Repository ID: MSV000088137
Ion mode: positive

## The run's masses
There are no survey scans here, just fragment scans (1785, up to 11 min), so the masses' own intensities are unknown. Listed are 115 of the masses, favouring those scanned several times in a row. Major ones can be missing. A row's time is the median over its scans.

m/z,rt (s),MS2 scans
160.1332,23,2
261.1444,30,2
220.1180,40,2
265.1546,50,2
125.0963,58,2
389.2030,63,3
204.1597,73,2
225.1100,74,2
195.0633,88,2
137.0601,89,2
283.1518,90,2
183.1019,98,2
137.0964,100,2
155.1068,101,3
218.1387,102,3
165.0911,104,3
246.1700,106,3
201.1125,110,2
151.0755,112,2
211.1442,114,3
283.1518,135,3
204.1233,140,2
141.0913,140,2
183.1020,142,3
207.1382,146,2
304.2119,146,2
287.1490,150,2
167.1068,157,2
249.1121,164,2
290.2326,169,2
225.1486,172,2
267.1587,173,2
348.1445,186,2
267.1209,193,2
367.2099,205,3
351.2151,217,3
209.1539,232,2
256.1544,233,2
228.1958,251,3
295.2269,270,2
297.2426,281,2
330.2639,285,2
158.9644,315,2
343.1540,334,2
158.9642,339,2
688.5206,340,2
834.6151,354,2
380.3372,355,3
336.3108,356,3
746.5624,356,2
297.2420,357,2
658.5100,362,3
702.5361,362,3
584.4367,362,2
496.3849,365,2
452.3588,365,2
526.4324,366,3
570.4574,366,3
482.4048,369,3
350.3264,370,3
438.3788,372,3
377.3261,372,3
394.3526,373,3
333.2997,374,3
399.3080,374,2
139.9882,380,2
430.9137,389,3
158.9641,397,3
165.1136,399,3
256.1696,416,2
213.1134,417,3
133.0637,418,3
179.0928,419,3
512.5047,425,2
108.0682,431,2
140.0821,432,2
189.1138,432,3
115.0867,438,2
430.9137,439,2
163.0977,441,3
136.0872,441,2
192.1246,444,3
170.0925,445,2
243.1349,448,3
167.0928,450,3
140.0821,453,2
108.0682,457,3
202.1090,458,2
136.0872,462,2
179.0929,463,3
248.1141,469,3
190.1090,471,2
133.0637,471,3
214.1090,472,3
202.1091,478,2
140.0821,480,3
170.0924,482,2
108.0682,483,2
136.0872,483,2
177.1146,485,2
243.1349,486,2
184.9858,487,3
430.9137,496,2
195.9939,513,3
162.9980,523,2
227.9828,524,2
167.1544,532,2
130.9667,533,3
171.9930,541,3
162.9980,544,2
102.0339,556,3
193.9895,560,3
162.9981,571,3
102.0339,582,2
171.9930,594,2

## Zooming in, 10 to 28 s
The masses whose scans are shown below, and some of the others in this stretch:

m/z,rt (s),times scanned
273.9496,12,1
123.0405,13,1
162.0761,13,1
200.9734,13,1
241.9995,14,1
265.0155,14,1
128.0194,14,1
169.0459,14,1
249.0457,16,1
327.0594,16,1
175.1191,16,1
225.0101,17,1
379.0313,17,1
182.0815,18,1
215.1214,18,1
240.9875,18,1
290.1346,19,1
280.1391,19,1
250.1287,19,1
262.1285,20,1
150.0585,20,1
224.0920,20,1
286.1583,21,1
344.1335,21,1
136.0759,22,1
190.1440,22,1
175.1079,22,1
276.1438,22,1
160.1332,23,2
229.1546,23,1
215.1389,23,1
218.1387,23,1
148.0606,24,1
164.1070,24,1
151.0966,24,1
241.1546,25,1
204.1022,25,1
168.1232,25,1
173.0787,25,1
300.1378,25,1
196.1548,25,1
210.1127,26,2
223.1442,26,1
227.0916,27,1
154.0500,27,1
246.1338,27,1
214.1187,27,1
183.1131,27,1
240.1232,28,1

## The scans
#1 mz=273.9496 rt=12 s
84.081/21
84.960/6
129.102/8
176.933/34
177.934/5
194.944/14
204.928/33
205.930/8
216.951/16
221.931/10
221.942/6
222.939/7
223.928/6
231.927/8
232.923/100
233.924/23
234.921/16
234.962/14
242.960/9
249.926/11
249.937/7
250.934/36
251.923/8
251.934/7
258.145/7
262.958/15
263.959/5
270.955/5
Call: Likely inorganic or metal-containing ion. Estimated probability 0.80.

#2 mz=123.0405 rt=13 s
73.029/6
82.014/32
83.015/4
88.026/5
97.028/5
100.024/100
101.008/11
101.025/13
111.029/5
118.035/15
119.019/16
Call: Likely magnesium adduct ion: MgC4H7N2O+. Estimated probability 0.60.

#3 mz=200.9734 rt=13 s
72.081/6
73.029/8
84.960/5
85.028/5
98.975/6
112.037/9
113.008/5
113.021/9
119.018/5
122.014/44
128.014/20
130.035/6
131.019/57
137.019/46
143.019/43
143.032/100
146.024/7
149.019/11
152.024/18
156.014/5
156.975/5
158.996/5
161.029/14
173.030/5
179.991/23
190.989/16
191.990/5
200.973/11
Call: Likely calcium adduct ion: CaC8H3NO3+. A better scan would help confirm this. Estimated probability 0.91.

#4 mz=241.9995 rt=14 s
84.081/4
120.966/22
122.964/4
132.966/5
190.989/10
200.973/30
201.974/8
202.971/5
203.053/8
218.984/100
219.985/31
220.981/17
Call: Likely inorganic or metal-containing ion. Estimated probability 0.80.

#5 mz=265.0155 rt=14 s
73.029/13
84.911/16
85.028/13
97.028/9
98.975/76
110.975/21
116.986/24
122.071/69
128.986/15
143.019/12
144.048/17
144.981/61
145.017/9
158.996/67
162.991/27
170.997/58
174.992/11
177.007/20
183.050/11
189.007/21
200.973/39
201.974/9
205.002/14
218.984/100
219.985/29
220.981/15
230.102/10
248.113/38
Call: Likely metal adduct ion. Estimated probability 0.56.

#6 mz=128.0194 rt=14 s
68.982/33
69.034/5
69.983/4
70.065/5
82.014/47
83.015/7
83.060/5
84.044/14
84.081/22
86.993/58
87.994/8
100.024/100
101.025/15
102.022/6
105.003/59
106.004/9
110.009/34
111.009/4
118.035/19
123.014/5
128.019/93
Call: Likely magnesium adduct ion: MgC3H6NO3+. Estimated probability 0.73.

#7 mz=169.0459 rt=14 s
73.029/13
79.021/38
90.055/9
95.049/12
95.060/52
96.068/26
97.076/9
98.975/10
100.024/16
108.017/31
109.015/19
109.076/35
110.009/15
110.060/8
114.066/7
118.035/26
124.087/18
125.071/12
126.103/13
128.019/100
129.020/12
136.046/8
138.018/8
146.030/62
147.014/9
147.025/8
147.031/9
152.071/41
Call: Likely magnesium adduct ion: MgC5H9N2O3+. A better scan would help confirm this. Estimated probability 0.91.

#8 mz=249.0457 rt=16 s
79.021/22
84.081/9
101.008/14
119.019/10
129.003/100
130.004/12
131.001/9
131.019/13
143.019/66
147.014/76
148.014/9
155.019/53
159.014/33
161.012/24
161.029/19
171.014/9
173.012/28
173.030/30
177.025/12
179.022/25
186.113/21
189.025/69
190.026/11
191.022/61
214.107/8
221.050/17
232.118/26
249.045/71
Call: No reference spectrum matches. Formula: undetermined. Neutral losses: CO to 221.050, C2H4O2 to 189.025.

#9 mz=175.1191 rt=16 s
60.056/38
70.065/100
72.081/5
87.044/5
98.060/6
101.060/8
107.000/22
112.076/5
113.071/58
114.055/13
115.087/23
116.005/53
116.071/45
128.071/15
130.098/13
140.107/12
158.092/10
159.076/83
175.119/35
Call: Likely Arginine, NC(N)=NCCCC(N)C(=O)O (C6H14N4O2, [M+H]+). Estimated probability 0.89. Likely class: Carboxylic acids and derivatives.
Peaks: 70.065 C4H8N+ | 72.081 C4H10N+ | 87.044 C4H7O2+ loss of C2H8N4 | 98.060 C5H8NO+ loss of CH7N3O | 113.071 C5H9N2O+ loss of CH6N2O | 114.055 C5H8NO2+ loss of CH7N3 | 115.087 C5H11N2O+ loss of CH4N2O | 116.071 C5H10NO2+ loss of CH5N3 | 130.098 C5H12N3O+ loss of CH3NO | 158.092 C6H12N3O2+ loss of NH3 | 175.119 C6H15N4O2+ precursor
Ranked candidates for C6H14N4O2 [M+H]+: 0.89 Arginine, NC(N)=NCCCC(N)C(=O)O | 0.11 something else

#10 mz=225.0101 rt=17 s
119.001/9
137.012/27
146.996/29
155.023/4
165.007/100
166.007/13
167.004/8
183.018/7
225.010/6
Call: Best ion formula, uncertain: C7H10KN2O2S+. Estimated probability 0.85.
Peaks: 119.001 C4H4KN2+ | 137.012 C4H6KN2O+ loss of C3H4OS | 146.996 C5H4KN2O+ loss of C2H6OS | 155.023 C4H8KN2O2+ loss of C3H2S | 165.007 C5H6KN2O2+ loss of C2H4S | 167.004 C5H8KN2S+ loss of C2H2O2 | 225.010 C7H10KN2O2S+ precursor

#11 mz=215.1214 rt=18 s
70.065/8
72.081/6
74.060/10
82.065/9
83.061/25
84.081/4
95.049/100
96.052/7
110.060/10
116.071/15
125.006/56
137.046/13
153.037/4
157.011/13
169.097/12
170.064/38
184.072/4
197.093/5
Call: C10H19N2OS+; most likely C10H18N2OS as [M+H]+. No structure assigned. Estimated probability 0.96.
Peaks: 70.065 C4H8N+ | 72.081 C4H10N+ | 74.060 C3H8NO+ | 82.065 C5H8N+ | 83.061 C4H7N2+ | 84.081 C5H10N+ | 95.049 C6H7O+ | 110.060 C6H8NO+ | 170.064 C8H12NOS+ loss of C2H7N
Ranked candidates for C10H18N2OS [M+H]+: 0.49 CN(C)Cc1ccc(CSCCN)o1 | 0.51 something else

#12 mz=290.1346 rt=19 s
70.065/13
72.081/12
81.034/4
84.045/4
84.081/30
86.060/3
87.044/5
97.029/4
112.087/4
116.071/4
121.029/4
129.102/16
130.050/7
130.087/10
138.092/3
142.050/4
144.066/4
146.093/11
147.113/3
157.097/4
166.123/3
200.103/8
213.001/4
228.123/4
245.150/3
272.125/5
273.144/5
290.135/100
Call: Best ion formula, uncertain: C11H20N3O6+. Estimated probability 0.63.
Peaks: 70.065 C4H8N+ | 72.081 C4H10N+ | 81.034 C5H5O+ | 84.045 C4H6NO+ | 84.081 C5H10N+ | 86.060 C4H8NO+ | 87.044 C4H7O2+ | 97.029 C5H5O2+ | 112.087 C5H10N3+ | 116.071 C5H10NO2+ | 121.029 C7H5O2+ | 129.102 C6H13N2O+ | 130.050 C5H8NO3+ | 130.087 C6H12NO2+ | 138.092 C8H12NO+ | 142.050 C6H8NO3+ | 144.066 C6H10NO3+ | 146.093 C5H12N3O2+ | 147.113 C6H15N2O2+ | 157.097 C7H13N2O2+ | 166.123 C10H16NO+ | 200.103 C8H14N3O3+ loss of C3H6O3 | 272.125 C11H18N3O5+ loss of H2O | 290.135 C11H20N3O6+ precursor

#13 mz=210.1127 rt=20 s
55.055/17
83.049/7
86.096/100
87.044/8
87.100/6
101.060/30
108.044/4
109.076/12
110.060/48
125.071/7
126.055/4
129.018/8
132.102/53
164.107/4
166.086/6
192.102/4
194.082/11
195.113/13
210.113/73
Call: Ion formula C11H16NO3+; adduct and structure open. Estimated probability 0.98.
Peaks: 55.055 C4H7+ | 83.049 C5H7O+ | 86.096 C5H12N+ | 87.044 C4H7O2+ | 101.060 C5H9O2+ | 108.044 C6H6NO+ | 110.060 C6H8NO+ | 126.055 C6H8NO2+ loss of C5H8O | 164.107 C10H14NO+ loss of CH2O2 | 166.086 C9H12NO2+ loss of C2H4O | 192.102 C11H14NO2+ loss of H2O | 194.082 C10H12NO3+ loss of CH4 | 210.113 C11H16NO3+ precursor

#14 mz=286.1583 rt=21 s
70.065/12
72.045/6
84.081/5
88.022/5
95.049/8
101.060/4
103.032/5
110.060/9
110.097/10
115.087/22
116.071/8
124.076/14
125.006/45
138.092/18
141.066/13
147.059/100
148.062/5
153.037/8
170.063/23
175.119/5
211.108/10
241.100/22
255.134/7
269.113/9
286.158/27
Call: C13H24N3O2S+; most likely C13H23N3O2S as [M+H]+. No structure assigned. Estimated probability 0.93.
Peaks: 70.065 C4H8N+ | 72.045 C3H6NO+ | 84.081 C5H10N+ | 88.022 C3H6NS+ | 95.049 C6H7O+ | 101.060 C5H9O2+ | 103.032 C3H7N2S+ | 110.060 C6H8NO+ | 110.097 C7H12N+ | 115.087 C5H11N2O+ | 116.071 C5H10NO2+ | 124.076 C7H10NO+ | 125.006 C6H5OS+ | 138.092 C8H12NO+ | 141.066 C6H9N2O2+ | 147.059 C5H11N2OS+ | 153.037 C8H9OS+ | 170.063 C8H12NOS+ | 241.100 C11H17N2O2S+ loss of C2H7N | 286.158 C13H24N3O2S+ precursor
Ranked candidates for C13H23N3O2S [M+H]+: 0.08 CNC(C=O)NCCSCc1ccc(CN(C)C)o1 | 0.06 CN(C)Cc1ccc(CSCCNC(=O)N(C)C)o1 (in silico) | 0.86 something else

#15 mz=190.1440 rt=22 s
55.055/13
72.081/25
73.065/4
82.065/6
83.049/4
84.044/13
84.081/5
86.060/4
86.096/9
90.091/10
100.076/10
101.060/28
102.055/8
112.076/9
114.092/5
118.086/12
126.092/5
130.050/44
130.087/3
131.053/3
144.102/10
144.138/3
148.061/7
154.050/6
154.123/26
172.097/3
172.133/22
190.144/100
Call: C9H20NO3+; most likely C9H19NO3 as [M+H]+. No structure assigned. Estimated probability 0.97.
Peaks: 55.055 C4H7+ | 72.081 C4H10N+ | 73.065 C4H9O+ | 82.065 C5H8N+ | 83.049 C5H7O+ | 84.044 C4H6NO+ | 84.081 C5H10N+ | 86.060 C4H8NO+ | 86.096 C5H12N+ | 90.091 C4H12NO+ | 100.076 C5H10NO+ loss of C4H10O2 | 101.060 C5H9O2+ loss of C4H11NO | 102.055 C4H8NO2+ loss of C5H12O | 112.076 C6H10NO+ | 114.092 C6H12NO+ loss of C3H8O2 | 118.086 C5H12NO2+ loss of C4H8O | 126.092 C7H12NO+ | 130.087 C6H12NO2+ loss of C3H8O | 144.102 C7H14NO2+ loss of C2H6O | 144.138 C8H18NO+ loss of CH2O2 | 154.123 C9H16NO+ loss of 2 H2O | 172.133 C9H18NO2+ loss of H2O | 190.144 C9H20NO3+ precursor
Ranked candidates for C9H19NO3 [M+H]+: 0.08 CC(O)C(C)NCCCCC(=O)O (in silico) | 0.07 5-(4-hydroxybutylamino)pentanoic acid, O=C(O)CCCCNCCCCO | 0.85 something else

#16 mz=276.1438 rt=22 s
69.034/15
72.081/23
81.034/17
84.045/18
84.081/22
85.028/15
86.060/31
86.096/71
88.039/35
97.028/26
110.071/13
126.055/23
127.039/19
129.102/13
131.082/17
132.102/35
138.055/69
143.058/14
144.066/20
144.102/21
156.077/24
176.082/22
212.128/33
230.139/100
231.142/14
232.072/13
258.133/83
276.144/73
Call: Ion formula C12H22NO6+; adduct and structure open. A better scan would help confirm this. Estimated probability 0.91.
Peaks: 69.034 C4H5O+ | 72.081 C4H10N+ | 81.034 C5H5O+ | 84.045 C4H6NO+ | 84.081 C5H10N+ | 85.028 C4H5O2+ | 86.060 C4H8NO+ | 86.096 C5H12N+ | 88.039 C3H6NO2+ | 97.028 C5H5O2+ | 126.055 C6H8NO2+ | 127.039 C6H7O3+ | 132.102 C6H14NO2+ | 138.055 C7H8NO2+ | 144.066 C6H10NO3+ | 144.102 C7H14NO2+ | 212.128 C11H18NO3+ loss of CH2O2 + H2O | 230.139 C11H20NO4+ loss of CH2O2 | 258.133 C12H20NO5+ loss of H2O | 276.144 C12H22NO6+ precursor

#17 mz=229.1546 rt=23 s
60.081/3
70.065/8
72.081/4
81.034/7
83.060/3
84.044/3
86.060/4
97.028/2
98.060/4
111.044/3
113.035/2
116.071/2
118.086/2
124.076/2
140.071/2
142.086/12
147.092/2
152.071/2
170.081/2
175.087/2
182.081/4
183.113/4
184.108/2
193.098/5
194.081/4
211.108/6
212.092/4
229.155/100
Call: Ion formula C11H21N2O3+; adduct and structure open. A better scan would help confirm this. Estimated probability 0.97.
Peaks: 60.081 C3H10N+ | 70.065 C4H8N+ | 72.081 C4H10N+ | 81.034 C5H5O+ | 83.060 C4H7N2+ | 84.044 C4H6NO+ | 86.060 C4H8NO+ | 97.028 C5H5O2+ | 98.060 C5H8NO+ | 111.044 C6H7O2+ | 113.035 C4H5N2O2+ | 116.071 C5H10NO2+ | 118.086 C5H12NO2+ | 124.076 C7H10NO+ | 140.071 C7H10NO2+ loss of C4H11NO | 142.086 C7H12NO2+ loss of C4H9NO | 147.092 C9H11N2+ | 152.071 C8H10NO2+ | 170.081 C8H12NO3+ loss of C3H9N | 183.113 C9H15N2O2+ loss of C2H6O | 229.155 C11H21N2O3+ precursor

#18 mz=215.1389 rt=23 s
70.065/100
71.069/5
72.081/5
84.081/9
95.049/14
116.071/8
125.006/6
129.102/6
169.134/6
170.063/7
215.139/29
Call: C10H19N2O3+; most likely C10H18N2O3 as [M+H]+. No structure assigned. Estimated probability 0.96.
Peaks: 70.065 C4H8N+ | 72.081 C4H10N+ | 84.081 C5H10N+ | 95.049 C6H7O+ | 116.071 C5H10NO2+ loss of C5H9NO | 129.102 C6H13N2O+ loss of C4H6O2 | 169.134 C9H17N2O+ loss of CH2O2 | 215.139 C10H19N2O3+ precursor
Ranked candidates for C10H18N2O3 [M+H]+: 0.16 H-Pro-Val-OH, CC(C)C(NC(=O)C1CCCN1)C(=O)O | 0.84 something else

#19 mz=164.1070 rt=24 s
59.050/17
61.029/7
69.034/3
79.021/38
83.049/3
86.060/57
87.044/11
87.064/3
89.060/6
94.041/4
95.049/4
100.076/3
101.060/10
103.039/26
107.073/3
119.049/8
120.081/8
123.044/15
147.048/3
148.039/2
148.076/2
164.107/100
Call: C10H14NO+; most likely C10H13NO as [M+H]+. No structure assigned.

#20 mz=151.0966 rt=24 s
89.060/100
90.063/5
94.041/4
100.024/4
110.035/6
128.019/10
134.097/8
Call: Likely Triethylene glycol, OCCOCCOCCO (C6H14O4, [M+H]+). Estimated probability 0.76. Likely class: Organooxygen compounds.
Peaks: 89.060 C4H9O2+ loss of C2H6O2
Ranked candidates for C6H14O4 [M+H]+: 0.76 Triethylene glycol, OCCOCCOCCO | 0.24 something else

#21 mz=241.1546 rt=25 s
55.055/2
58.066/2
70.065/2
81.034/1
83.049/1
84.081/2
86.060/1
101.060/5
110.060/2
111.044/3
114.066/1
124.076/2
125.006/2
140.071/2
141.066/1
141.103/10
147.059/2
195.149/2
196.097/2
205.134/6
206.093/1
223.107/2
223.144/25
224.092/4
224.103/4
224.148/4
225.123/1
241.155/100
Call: Best ion formula, uncertain: C12H21N2O3+. Estimated probability 0.81.
Peaks: 55.055 C4H7+ | 58.066 C3H8N+ | 70.065 C4H8N+ | 81.034 C5H5O+ | 83.049 C5H7O+ | 84.081 C5H10N+ | 86.060 C4H8NO+ | 101.060 C5H9O2+ | 110.060 C6H8NO+ | 111.044 C6H7O2+ | 124.076 C7H10NO+ | 140.071 C7H10NO2+ | 141.066 C6H9N2O2+ | 141.103 C7H13N2O+ | 195.149 C11H19N2O+ loss of CH2O2 | 196.097 C10H14NO3+ loss of C2H7N | 205.134 C12H17N2O+ loss of 2 H2O | 223.144 C12H19N2O2+ loss of H2O | 225.123 C11H17N2O3+ loss of CH4 | 241.155 C12H21N2O3+ precursor

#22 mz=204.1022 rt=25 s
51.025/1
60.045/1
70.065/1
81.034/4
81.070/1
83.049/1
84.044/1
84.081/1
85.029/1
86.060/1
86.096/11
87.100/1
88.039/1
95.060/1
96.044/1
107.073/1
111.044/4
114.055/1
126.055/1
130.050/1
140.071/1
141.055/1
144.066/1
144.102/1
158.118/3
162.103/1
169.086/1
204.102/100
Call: Best ion formula, uncertain: C12H14NO2+.

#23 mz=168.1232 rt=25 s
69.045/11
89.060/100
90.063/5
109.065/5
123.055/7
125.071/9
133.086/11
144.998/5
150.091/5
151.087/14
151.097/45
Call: Comes out with scan 20, and together they fit one molecule, C6H14O4, as [M+H]+ there and [M+NH4]+ here. [M+NH4]+ of C6H14O4; best candidate, uncertain: Triethylene glycol, OCCOCCOCCO. Estimated probability 0.70.
Peaks: 89.060 C4H9O2+ | 133.086 C6H13O3+ loss of H2O + NH3 | 151.097 C6H15O4+ loss of NH3
Ranked candidates for C6H14O4 [M+NH4]+: 0.70 Triethylene glycol, OCCOCCOCCO | 0.30 something else

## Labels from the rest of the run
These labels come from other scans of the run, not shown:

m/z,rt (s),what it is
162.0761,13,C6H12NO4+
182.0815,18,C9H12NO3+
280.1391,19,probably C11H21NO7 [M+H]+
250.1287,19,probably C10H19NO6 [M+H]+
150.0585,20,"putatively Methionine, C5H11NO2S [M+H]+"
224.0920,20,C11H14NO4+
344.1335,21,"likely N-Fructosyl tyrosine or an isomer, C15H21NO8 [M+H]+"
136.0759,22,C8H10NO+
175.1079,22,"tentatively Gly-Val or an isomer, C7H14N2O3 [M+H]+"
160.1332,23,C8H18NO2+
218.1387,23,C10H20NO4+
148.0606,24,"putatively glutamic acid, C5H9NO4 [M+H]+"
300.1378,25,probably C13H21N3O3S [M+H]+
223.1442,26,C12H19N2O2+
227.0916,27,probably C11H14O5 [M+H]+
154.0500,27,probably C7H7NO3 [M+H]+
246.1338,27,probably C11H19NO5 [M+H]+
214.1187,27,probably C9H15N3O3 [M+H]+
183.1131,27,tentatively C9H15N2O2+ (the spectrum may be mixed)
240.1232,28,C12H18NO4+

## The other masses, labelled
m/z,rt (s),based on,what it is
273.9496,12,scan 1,probably an inorganic or metal-containing ion
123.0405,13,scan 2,probably a magnesium adduct ion
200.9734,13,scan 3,probably a calcium adduct ion
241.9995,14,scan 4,probably an inorganic or metal-containing ion
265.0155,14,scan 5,probably a metal adduct ion
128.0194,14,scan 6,probably a magnesium adduct ion
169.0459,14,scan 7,probably a magnesium adduct ion
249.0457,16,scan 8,unlabelled
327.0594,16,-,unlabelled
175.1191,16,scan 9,"likely Arginine, C6H14N4O2 [M+H]+"
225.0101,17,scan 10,tentatively C7H10KN2O2S+
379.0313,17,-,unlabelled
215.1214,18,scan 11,probably C10H18N2OS [M+H]+
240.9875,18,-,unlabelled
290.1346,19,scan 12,tentatively C11H20N3O6+
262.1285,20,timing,probably [M+H-H2O]+ of the molecule that gives 280.1391 (C11H21NO7)
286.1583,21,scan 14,probably C13H23N3O2S [M+H]+
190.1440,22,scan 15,probably C9H19NO3 [M+H]+
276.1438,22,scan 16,probably C12H22NO6+
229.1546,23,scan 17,probably C11H21N2O3+
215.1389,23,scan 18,probably C10H18N2O3 [M+H]+
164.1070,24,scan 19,probably C10H13NO [M+H]+
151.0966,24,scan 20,"likely Triethylene glycol, C6H14O4 [M+H]+, usually a lab contaminant"
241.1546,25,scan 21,tentatively C12H21N2O3+
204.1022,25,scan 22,tentatively C12H14NO2+
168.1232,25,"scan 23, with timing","probably [M+NH4]+ of the molecule that gives 151.0966 (likely Triethylene glycol), usually a lab contaminant"
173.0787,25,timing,"probably [M+Na]+ of the molecule that gives 151.0966 (likely Triethylene glycol), usually a lab contaminant"
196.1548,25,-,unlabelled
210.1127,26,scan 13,C11H16NO3+

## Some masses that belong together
- At 19 s, 2 masses probably come from one molecule, C11H21NO7: 280.1391 [M+H]+ and 262.1285 [M+H-H2O]+.
- At 24 s, 3 masses probably come from one molecule, likely Triethylene glycol (C6H14O4), usually a lab contaminant: 151.0966 [M+H]+, 173.0787 [M+Na]+ and 168.1232 [M+NH4]+.